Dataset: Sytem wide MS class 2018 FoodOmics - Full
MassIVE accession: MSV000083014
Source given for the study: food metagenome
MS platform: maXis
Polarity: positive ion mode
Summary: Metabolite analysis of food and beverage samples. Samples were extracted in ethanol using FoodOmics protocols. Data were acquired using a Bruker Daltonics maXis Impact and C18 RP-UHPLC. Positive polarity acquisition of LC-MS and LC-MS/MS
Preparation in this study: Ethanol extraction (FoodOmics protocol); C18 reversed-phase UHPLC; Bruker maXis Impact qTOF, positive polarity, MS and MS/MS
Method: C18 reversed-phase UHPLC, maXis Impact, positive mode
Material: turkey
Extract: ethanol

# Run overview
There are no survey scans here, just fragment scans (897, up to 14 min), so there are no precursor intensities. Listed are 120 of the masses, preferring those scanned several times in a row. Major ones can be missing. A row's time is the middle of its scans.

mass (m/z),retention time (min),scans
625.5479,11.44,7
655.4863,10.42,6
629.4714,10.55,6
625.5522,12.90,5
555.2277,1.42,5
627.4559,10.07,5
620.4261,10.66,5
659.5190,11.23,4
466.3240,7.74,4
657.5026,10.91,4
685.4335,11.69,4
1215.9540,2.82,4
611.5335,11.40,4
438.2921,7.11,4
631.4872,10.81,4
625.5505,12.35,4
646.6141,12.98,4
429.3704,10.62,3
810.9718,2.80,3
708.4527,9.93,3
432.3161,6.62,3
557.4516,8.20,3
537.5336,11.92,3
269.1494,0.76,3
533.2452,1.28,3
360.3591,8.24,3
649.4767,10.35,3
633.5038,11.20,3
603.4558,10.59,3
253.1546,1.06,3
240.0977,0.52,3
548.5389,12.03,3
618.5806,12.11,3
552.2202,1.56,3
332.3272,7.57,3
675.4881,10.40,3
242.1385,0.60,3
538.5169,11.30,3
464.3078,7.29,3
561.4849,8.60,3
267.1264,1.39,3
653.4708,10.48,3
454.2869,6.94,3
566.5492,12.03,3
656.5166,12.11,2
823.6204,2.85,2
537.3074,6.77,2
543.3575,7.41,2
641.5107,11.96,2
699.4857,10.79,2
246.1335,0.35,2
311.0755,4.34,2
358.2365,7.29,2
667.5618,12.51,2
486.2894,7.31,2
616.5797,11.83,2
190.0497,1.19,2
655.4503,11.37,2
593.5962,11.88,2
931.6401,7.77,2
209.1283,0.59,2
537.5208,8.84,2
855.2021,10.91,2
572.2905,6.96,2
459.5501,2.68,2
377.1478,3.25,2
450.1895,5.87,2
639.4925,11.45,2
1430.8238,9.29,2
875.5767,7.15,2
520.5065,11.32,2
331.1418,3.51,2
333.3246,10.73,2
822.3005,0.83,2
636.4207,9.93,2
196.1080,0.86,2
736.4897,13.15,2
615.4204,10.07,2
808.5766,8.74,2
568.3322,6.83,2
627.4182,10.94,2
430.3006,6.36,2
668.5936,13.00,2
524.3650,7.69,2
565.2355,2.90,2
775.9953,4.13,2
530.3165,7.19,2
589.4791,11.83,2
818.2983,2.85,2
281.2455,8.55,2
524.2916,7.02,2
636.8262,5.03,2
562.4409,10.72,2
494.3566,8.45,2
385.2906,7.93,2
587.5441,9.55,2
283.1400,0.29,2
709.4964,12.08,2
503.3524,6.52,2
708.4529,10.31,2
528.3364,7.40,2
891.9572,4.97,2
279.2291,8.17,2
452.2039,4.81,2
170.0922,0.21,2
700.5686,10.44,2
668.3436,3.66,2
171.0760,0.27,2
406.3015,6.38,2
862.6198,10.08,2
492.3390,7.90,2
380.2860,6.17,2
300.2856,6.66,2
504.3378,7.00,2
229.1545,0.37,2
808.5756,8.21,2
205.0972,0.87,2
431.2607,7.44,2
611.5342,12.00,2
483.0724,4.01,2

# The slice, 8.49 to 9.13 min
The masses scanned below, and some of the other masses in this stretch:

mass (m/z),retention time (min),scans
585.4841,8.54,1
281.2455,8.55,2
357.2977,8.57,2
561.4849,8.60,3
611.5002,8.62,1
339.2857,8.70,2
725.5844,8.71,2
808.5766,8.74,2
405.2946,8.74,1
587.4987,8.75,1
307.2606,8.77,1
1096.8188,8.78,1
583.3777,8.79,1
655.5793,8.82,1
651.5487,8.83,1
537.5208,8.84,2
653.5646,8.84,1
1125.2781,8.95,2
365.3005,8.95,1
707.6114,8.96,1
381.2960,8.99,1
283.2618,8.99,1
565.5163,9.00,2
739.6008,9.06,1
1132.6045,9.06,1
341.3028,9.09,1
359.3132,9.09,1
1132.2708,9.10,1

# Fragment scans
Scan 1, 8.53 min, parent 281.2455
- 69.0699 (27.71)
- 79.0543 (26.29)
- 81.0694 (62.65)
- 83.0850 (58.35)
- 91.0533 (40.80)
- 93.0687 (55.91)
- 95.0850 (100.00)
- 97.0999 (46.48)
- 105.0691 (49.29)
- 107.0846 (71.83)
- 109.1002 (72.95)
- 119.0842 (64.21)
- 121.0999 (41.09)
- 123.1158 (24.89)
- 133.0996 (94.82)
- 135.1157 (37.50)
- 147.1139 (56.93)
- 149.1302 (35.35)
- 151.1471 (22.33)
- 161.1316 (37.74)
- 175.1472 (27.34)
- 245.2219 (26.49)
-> The ion is C18H33O2+.
Peak formulas, by exact mass:
  69.0699: C5H9+
  79.0543: C6H7+
  81.0694: C6H9+
  83.0850: C6H11+
  91.0533: C7H7+
  93.0687: C7H9+
  95.0850: C7H11+
  97.0999: C7H13+
  105.0691: C8H9+
  107.0846: C8H11+
  109.1002: C8H13+
  119.0842: C9H11+
  121.0999: C9H13+
  123.1158: C9H15+
  133.0996: C10H13+
  135.1157: C10H15+
  147.1139: C11H15+
  149.1302: C11H17+
  151.1471: C11H19+
  245.2219: C18H29+ loss of 2 H2O

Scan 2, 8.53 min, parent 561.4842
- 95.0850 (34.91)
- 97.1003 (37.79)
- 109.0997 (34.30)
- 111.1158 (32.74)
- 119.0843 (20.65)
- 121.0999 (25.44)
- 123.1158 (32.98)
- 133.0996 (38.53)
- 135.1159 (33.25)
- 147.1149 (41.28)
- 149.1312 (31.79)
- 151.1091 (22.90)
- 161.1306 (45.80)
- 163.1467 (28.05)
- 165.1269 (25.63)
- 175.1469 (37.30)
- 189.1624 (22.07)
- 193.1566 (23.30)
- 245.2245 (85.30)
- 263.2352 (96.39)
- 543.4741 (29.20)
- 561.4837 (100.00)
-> The ion is C36H65O4+.
Peak formulas, by exact mass:
  95.0850: C7H11+
  97.1003: C7H13+
  109.0997: C8H13+
  111.1158: C8H15+
  119.0843: C9H11+
  121.0999: C9H13+
  123.1158: C9H15+
  133.0996: C10H13+
  135.1159: C10H15+
  147.1149: C11H15+
  149.1312: C11H17+
  151.1091: C10H15O+
  161.1306: C12H17+
  163.1467: C12H19+
  165.1269: C11H17O+
  175.1469: C13H19+
  189.1624: C14H21+
  193.1566: C13H21O+
  245.2245: C18H29+
  263.2352: C18H31O+
  543.4741: C36H63O3+ loss of H2O
  561.4837: C36H65O4+ (precursor)

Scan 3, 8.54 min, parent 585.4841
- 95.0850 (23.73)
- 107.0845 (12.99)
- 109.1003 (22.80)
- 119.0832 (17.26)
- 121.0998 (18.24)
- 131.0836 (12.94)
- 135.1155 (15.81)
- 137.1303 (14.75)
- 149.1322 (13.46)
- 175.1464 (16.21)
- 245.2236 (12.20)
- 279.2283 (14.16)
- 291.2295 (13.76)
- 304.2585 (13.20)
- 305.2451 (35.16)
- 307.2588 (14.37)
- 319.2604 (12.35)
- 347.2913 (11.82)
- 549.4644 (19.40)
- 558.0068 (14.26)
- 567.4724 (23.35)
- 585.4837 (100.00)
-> Tentative composition C38H65O4+.
Peak formulas, by exact mass:
  95.0850: C7H11+
  107.0845: C8H11+
  109.1003: C8H13+
  119.0832: C9H11+
  121.0998: C9H13+
  131.0836: C10H11+
  135.1155: C10H15+
  137.1303: C10H17+
  149.1322: C11H17+
  175.1464: C13H19+
  245.2236: C18H29+
  279.2283: C18H31O2+
  291.2295: C19H31O2+
  305.2451: C20H33O2+
  307.2588: C20H35O2+
  319.2604: C21H35O2+
  347.2913: C23H39O2+
  549.4644: C38H61O2+ loss of 2 H2O
  567.4724: C38H63O3+ loss of H2O
  585.4837: C38H65O4+ (precursor)

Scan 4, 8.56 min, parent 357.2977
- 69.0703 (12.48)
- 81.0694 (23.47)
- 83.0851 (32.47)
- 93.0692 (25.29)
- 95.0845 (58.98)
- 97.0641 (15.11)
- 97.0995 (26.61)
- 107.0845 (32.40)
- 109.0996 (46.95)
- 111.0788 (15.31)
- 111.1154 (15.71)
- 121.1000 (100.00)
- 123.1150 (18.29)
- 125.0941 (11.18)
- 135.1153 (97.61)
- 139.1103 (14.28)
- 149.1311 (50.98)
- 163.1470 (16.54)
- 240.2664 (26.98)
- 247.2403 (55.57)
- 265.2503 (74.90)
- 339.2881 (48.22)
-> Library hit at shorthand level: MG 18:1 | C21H40O4 | [M+H]+.
Peak formulas, by exact mass:
  81.0694: C6H9+
  83.0851: C6H11+
  93.0692: C7H9+
  95.0845: C7H11+
  97.0641: C6H9O+
  97.0995: C7H13+
  107.0845: C8H11+
  109.0996: C8H13+
  111.0788: C7H11O+
  111.1154: C8H15+
  121.1000: C9H13+
  123.1150: C9H15+
  125.0941: C8H13O+
  135.1153: C10H15+
  139.1103: C9H15O+
  149.1311: C11H17+
  163.1470: C12H19+
  247.2403: C18H31+
  265.2503: C18H33O+ loss of C3H8O3
  339.2881: C21H39O3+ loss of H2O

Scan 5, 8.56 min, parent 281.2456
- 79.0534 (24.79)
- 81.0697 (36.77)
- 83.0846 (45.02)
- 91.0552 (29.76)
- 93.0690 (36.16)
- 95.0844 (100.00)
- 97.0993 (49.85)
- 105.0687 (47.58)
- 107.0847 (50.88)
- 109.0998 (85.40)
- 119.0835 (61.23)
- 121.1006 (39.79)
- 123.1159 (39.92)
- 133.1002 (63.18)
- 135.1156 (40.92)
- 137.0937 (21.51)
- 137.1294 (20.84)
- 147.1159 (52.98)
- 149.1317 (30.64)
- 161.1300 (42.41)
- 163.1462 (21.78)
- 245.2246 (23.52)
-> The ion is C18H33O2+.
Peak formulas, by exact mass:
  79.0534: C6H7+
  81.0697: C6H9+
  83.0846: C6H11+
  93.0690: C7H9+
  95.0844: C7H11+
  97.0993: C7H13+
  105.0687: C8H9+
  107.0847: C8H11+
  109.0998: C8H13+
  119.0835: C9H11+
  121.1006: C9H13+
  123.1159: C9H15+
  133.1002: C10H13+
  135.1156: C10H15+
  137.0937: C9H13O+
  147.1159: C11H15+
  149.1317: C11H17+
  163.1462: C12H19+
  245.2246: C18H29+ loss of 2 H2O

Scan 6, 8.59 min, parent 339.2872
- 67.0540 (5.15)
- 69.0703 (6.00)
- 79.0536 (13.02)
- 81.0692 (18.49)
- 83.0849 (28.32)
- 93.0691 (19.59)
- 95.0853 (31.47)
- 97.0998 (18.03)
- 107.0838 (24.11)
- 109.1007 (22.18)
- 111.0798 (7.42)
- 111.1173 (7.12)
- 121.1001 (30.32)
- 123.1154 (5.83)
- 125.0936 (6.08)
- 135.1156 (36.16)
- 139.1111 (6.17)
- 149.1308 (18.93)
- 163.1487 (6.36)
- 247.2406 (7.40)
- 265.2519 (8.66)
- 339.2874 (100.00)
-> The ion is C21H39O3+.
Peak formulas, by exact mass:
  67.0540: C5H7+
  69.0703: C5H9+
  79.0536: C6H7+
  81.0692: C6H9+
  83.0849: C6H11+
  93.0691: C7H9+
  95.0853: C7H11+
  97.0998: C7H13+
  107.0838: C8H11+
  109.1007: C8H13+
  111.0798: C7H11O+
  111.1173: C8H15+
  121.1001: C9H13+
  123.1154: C9H15+
  125.0936: C8H13O+
  135.1156: C10H15+
  139.1111: C9H15O+
  149.1308: C11H17+
  247.2406: C18H31+ loss of C3H8O3
  265.2519: C18H33O+ loss of C3H6O2
  339.2874: C21H39O3+ (precursor)

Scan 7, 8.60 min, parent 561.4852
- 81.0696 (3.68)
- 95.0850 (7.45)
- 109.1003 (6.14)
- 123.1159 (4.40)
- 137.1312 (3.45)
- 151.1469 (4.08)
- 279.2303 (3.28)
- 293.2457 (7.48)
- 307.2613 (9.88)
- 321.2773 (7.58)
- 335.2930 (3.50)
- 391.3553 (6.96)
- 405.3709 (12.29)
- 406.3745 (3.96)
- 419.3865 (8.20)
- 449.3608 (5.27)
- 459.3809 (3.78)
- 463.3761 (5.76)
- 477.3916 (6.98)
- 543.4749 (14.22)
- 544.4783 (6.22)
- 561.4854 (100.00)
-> The ion is C36H65O4+.
Peak formulas, by exact mass:
  81.0696: C6H9+
  95.0850: C7H11+
  109.1003: C8H13+
  123.1159: C9H15+
  137.1312: C10H17+
  151.1469: C11H19+
  279.2303: C18H31O2+
  293.2457: C19H33O2+
  307.2613: C20H35O2+
  321.2773: C21H37O2+
  335.2930: C22H39O2+
  391.3553: C26H47O2+
  405.3709: C27H49O2+
  419.3865: C28H51O2+
  449.3608: C28H49O4+
  459.3809: C30H51O3+
  463.3761: C29H51O4+ loss of C7H14
  477.3916: C30H53O4+ loss of C6H12
  543.4749: C36H63O3+ loss of H2O
  561.4854: C36H65O4+ (precursor)

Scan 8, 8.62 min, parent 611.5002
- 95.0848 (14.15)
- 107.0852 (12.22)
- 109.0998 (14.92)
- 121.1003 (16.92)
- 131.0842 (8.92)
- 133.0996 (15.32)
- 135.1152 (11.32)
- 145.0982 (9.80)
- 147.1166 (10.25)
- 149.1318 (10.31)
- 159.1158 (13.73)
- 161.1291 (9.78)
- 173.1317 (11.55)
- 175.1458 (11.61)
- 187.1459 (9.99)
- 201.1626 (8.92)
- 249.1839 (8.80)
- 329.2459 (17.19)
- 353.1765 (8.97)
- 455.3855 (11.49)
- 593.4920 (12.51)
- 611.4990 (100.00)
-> Tentative composition C40H67O4+.
Peak formulas, by exact mass:
  95.0848: C7H11+
  107.0852: C8H11+
  109.0998: C8H13+
  121.1003: C9H13+
  131.0842: C10H11+
  133.0996: C10H13+
  135.1152: C10H15+
  147.1166: C11H15+
  149.1318: C11H17+
  159.1158: C12H15+
  173.1317: C13H17+
  175.1458: C13H19+
  187.1459: C14H19+
  201.1626: C15H21+
  249.1839: C16H25O2+
  329.2459: C22H33O2+
  455.3855: C31H51O2+
  593.4920: C40H65O3+ loss of H2O
  611.4990: C40H67O4+ (precursor)

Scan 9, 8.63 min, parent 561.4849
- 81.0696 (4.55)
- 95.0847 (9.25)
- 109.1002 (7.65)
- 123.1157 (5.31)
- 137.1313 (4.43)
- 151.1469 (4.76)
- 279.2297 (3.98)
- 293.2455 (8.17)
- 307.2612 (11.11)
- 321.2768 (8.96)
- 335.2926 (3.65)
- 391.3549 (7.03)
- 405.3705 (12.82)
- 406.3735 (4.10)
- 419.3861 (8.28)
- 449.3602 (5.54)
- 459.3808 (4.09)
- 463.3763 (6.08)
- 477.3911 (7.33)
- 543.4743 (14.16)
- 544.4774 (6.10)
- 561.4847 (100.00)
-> The ion is C36H65O4+. Class: Fatty Acyls.
Peak formulas, by exact mass:
  81.0696: C6H9+
  95.0847: C7H11+
  109.1002: C8H13+
  123.1157: C9H15+
  137.1313: C10H17+
  151.1469: C11H19+
  279.2297: C18H31O2+
  293.2455: C19H33O2+
  307.2612: C20H35O2+
  321.2768: C21H37O2+
  335.2926: C22H39O2+
  391.3549: C26H47O2+
  405.3705: C27H49O2+
  419.3861: C28H51O2+
  449.3602: C28H49O4+
  459.3808: C30H51O3+
  463.3763: C29H51O4+ loss of C7H14
  477.3911: C30H53O4+ loss of C6H12
  543.4743: C36H63O3+ loss of H2O
  561.4847: C36H65O4+ (precursor)

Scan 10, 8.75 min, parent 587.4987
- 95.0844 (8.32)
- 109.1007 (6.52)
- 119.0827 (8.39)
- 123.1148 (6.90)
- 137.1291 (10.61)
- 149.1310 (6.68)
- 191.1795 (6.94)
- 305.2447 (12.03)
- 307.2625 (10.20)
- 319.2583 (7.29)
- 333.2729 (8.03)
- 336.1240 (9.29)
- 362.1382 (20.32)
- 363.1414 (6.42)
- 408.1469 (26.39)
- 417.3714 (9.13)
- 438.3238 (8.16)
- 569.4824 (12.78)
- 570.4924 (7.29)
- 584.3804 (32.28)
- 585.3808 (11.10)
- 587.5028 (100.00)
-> Tentative composition C38H67O4+.

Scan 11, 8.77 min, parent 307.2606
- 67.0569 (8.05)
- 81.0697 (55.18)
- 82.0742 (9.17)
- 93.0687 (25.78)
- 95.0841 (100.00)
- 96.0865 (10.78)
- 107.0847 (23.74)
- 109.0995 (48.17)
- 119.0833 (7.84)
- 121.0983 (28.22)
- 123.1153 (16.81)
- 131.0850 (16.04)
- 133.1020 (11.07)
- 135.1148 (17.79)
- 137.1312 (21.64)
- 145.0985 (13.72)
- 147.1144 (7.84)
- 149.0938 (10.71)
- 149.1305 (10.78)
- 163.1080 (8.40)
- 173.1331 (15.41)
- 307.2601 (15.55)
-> The ion is C20H35O2+. Class: Fatty Acyls.
Peak formulas, by exact mass:
  81.0697: C6H9+
  93.0687: C7H9+
  95.0841: C7H11+
  107.0847: C8H11+
  109.0995: C8H13+
  119.0833: C9H11+
  123.1153: C9H15+
  131.0850: C10H11+
  135.1148: C10H15+
  137.1312: C10H17+
  145.0985: C11H13+
  147.1144: C11H15+
  149.0938: C10H13O+
  149.1305: C11H17+
  307.2601: C20H35O2+ (precursor)

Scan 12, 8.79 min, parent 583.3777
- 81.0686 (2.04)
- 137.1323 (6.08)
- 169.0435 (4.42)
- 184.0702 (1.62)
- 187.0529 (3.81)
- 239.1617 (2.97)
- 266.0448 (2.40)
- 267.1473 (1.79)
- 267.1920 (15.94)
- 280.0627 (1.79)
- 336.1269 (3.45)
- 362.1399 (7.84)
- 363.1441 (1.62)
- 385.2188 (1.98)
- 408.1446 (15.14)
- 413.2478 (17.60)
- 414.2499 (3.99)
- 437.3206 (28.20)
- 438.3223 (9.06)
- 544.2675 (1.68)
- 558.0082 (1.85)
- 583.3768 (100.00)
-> Ion C30H56NaO9+, likely [M+Na]+ of C30H56O9; structure open.
Peak formulas, by exact mass:
  81.0686: C6H9+
  137.1323: C10H17+
  437.3206: C24H46NaO5+
  583.3768: C30H56NaO9+ (precursor)
Structure candidates for C30H56O9 [M+Na]+, most likely first:
  CCCCCCCCCCCC(CC(=O)OC(CCCCCCC)CC(=O)O)OC1OC(C)C(O)C(O)C1O: 0.14
  CCCCCCCCCC(CC(=O)O)OC(=O)CC(CCCCCCCCC)OC1OC(C)C(O)C(O)C1O: 0.13
  CCCCCCCCCCCC(CC(=O)O)OC(=O)CC(CCCCCCC)OC1OC(C)C(O)C(O)C1O (in silico): 0.03
  none of these: 0.70

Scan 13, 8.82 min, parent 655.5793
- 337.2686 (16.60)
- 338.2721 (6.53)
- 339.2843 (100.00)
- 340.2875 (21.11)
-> The ion is C38H80NaO6+.

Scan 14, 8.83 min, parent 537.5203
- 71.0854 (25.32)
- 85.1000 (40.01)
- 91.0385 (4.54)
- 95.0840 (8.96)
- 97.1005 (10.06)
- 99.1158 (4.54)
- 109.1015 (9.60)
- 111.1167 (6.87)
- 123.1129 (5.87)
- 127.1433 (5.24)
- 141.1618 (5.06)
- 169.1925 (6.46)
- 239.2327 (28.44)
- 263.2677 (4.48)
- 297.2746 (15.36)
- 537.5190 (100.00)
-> Candidate ion formulas, none certain: C35H69O3+ 0.83. Top candidate: [M+H]+ of C35H68O3. Assuming C35H69O3+: assigned ions: 297.2746 C19H37O2+, 239.2327 C16H31O+, 169.1925 C12H25+, 141.1618 C10H21+, 111.1167 C8H15+, 109.1015 C8H13+, 99.1158 C7H15+, 97.1005 C7H13+, 95.0840 C7H11+, 91.0385 C3H7O3+, 85.1000 C6H13+, 71.0854 C5H11+.

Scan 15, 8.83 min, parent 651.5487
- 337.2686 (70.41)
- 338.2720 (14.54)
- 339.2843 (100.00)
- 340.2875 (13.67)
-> The ion is C38H76NaO6+.

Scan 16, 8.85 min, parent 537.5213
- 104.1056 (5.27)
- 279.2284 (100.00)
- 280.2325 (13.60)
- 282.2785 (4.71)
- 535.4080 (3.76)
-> Candidate ion formulas, none certain: C35H69O3+ 0.45. Fragments with one fitting formula: 104.1056 C5H14NO+.

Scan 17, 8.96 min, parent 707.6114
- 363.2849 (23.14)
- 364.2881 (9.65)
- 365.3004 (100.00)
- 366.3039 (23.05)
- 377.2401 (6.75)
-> The ion is C42H84NaO6+.

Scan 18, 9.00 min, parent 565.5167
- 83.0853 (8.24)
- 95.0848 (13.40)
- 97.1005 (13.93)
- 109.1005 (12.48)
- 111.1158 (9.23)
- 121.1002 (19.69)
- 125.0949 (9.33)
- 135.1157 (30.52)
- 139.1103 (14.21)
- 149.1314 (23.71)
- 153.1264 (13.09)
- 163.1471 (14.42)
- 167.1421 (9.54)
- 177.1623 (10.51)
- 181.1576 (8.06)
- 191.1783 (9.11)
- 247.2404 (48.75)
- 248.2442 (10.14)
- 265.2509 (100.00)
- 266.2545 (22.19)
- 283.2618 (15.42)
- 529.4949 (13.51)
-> The ion is C36H69O4+.
Peak formulas, by exact mass:
  83.0853: C6H11+
  95.0848: C7H11+
  97.1005: C7H13+
  109.1005: C8H13+
  111.1158: C8H15+
  121.1002: C9H13+
  125.0949: C8H13O+
  135.1157: C10H15+
  139.1103: C9H15O+
  149.1314: C11H17+
  153.1264: C10H17O+
  163.1471: C12H19+
  167.1421: C11H19O+
  177.1623: C13H21+
  181.1576: C12H21O+
  191.1783: C14H23+
  247.2404: C18H31+
  265.2509: C18H33O+
  283.2618: C18H35O2+
  529.4949: C36H65O2+ loss of 2 H2O

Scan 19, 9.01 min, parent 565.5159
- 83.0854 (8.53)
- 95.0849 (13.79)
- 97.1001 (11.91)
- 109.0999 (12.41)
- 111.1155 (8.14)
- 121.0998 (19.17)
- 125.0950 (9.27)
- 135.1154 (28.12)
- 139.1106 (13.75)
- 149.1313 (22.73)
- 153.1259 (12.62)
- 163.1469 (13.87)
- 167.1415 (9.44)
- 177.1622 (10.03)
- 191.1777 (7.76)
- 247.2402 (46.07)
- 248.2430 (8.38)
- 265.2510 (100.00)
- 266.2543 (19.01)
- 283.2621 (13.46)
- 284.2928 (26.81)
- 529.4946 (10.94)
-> The ion is C36H69O4+. Class: Fatty Acyls.
Peak formulas, by exact mass:
  83.0854: C6H11+
  95.0849: C7H11+
  97.1001: C7H13+
  109.0999: C8H13+
  111.1155: C8H15+
  121.0998: C9H13+
  125.0950: C8H13O+
  135.1154: C10H15+
  139.1106: C9H15O+
  149.1313: C11H17+
  153.1259: C10H17O+
  163.1469: C12H19+
  167.1415: C11H19O+
  177.1622: C13H21+
  191.1777: C14H23+
  247.2402: C18H31+
  265.2510: C18H33O+
  283.2621: C18H35O2+
  529.4946: C36H65O2+ loss of 2 H2O

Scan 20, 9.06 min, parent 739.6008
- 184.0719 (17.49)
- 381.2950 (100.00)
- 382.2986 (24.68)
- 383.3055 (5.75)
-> The ion is C42H84NaO8+.

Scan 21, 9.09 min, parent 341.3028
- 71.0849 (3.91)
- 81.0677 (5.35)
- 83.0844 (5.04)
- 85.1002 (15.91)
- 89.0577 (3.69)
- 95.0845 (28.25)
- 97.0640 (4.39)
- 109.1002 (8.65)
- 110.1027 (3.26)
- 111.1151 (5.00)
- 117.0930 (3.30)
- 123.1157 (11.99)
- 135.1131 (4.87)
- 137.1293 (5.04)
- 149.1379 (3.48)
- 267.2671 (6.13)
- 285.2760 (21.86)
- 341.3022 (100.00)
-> A weak lead: MG 18:0, C21H42O4, [M+H-H2O]+.
Peak formulas, by exact mass:
  71.0849: C5H11+
  81.0677: C6H9+
  83.0844: C6H11+
  85.1002: C6H13+
  95.0845: C7H11+
  97.0640: C6H9O+
  109.1002: C8H13+
  111.1151: C8H15+
  123.1157: C9H15+
  267.2671: C18H35O+ loss of C3H6O2
  285.2760: C18H37O2+ loss of C3H4O
  341.3022: C21H41O3+ (precursor)

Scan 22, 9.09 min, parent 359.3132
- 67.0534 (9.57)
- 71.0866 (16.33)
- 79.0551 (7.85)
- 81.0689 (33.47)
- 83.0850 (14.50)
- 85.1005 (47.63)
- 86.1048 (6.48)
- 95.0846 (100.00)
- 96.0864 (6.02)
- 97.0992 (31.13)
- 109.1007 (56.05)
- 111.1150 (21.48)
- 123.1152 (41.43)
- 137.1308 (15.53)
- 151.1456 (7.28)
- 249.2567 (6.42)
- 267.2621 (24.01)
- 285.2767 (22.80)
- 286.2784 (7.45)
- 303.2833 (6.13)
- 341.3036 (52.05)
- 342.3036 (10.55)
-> Comes out with scan 21, and together they fit one molecule, C21H42O4, as [M+H-H2O]+ there and [M+H]+ here. C21H42O4, [M+H]+: MG 18:0 or an isomer (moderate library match). The spectrum gives chain length, not branching or attachment site.
Peak formulas, by exact mass:
  67.0534: C5H7+
  81.0689: C6H9+
  83.0850: C6H11+
  85.1005: C6H13+
  95.0846: C7H11+
  97.0992: C7H13+
  109.1007: C8H13+
  111.1150: C8H15+
  123.1152: C9H15+
  137.1308: C10H17+
  151.1456: C11H19+
  249.2567: C18H33+
  285.2767: C18H37O2+ loss of C3H6O2
  341.3036: C21H41O3+ loss of H2O

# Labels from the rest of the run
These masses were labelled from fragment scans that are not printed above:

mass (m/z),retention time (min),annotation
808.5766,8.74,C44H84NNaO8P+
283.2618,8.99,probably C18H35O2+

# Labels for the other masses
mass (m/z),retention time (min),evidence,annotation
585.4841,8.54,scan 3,tentatively C38H65O4+
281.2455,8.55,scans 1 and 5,C18H33O2+
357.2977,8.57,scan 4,"putatively MG 18:1, C21H40O4 [M+H]+"
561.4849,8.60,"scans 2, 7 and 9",C36H65O4+
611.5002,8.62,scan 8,tentatively C40H67O4+
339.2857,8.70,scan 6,C21H39O3+
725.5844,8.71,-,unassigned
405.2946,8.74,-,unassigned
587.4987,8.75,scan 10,tentatively C38H67O4+
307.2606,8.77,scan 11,C20H35O2+
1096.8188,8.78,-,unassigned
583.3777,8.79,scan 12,probably C30H56O9 [M+Na]+
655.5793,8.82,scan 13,C38H80NaO6+
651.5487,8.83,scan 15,C38H76NaO6+
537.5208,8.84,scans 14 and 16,unassigned
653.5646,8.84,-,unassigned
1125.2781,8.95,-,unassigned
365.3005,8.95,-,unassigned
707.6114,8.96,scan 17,C42H84NaO6+
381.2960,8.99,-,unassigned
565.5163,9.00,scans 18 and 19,C36H69O4+
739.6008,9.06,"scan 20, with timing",probably [2M+Na]+ of the molecule that gives 359.3132 (tentatively MG 18:0 or an isomer)
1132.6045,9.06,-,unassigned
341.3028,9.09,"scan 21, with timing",probably [M+H-H2O]+ of the molecule that gives 359.3132 (tentatively MG 18:0 or an isomer)
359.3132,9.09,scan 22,"tentatively MG 18:0 or an isomer, C21H42O4 [M+H]+"
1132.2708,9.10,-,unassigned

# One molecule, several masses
- At 9.09 min, 3 masses probably come from one molecule, tentatively MG 18:0 or an isomer (C21H42O4): 359.3132 [M+H]+, 341.3028 [M+H-H2O]+ and 739.6008 [2M+Na]+.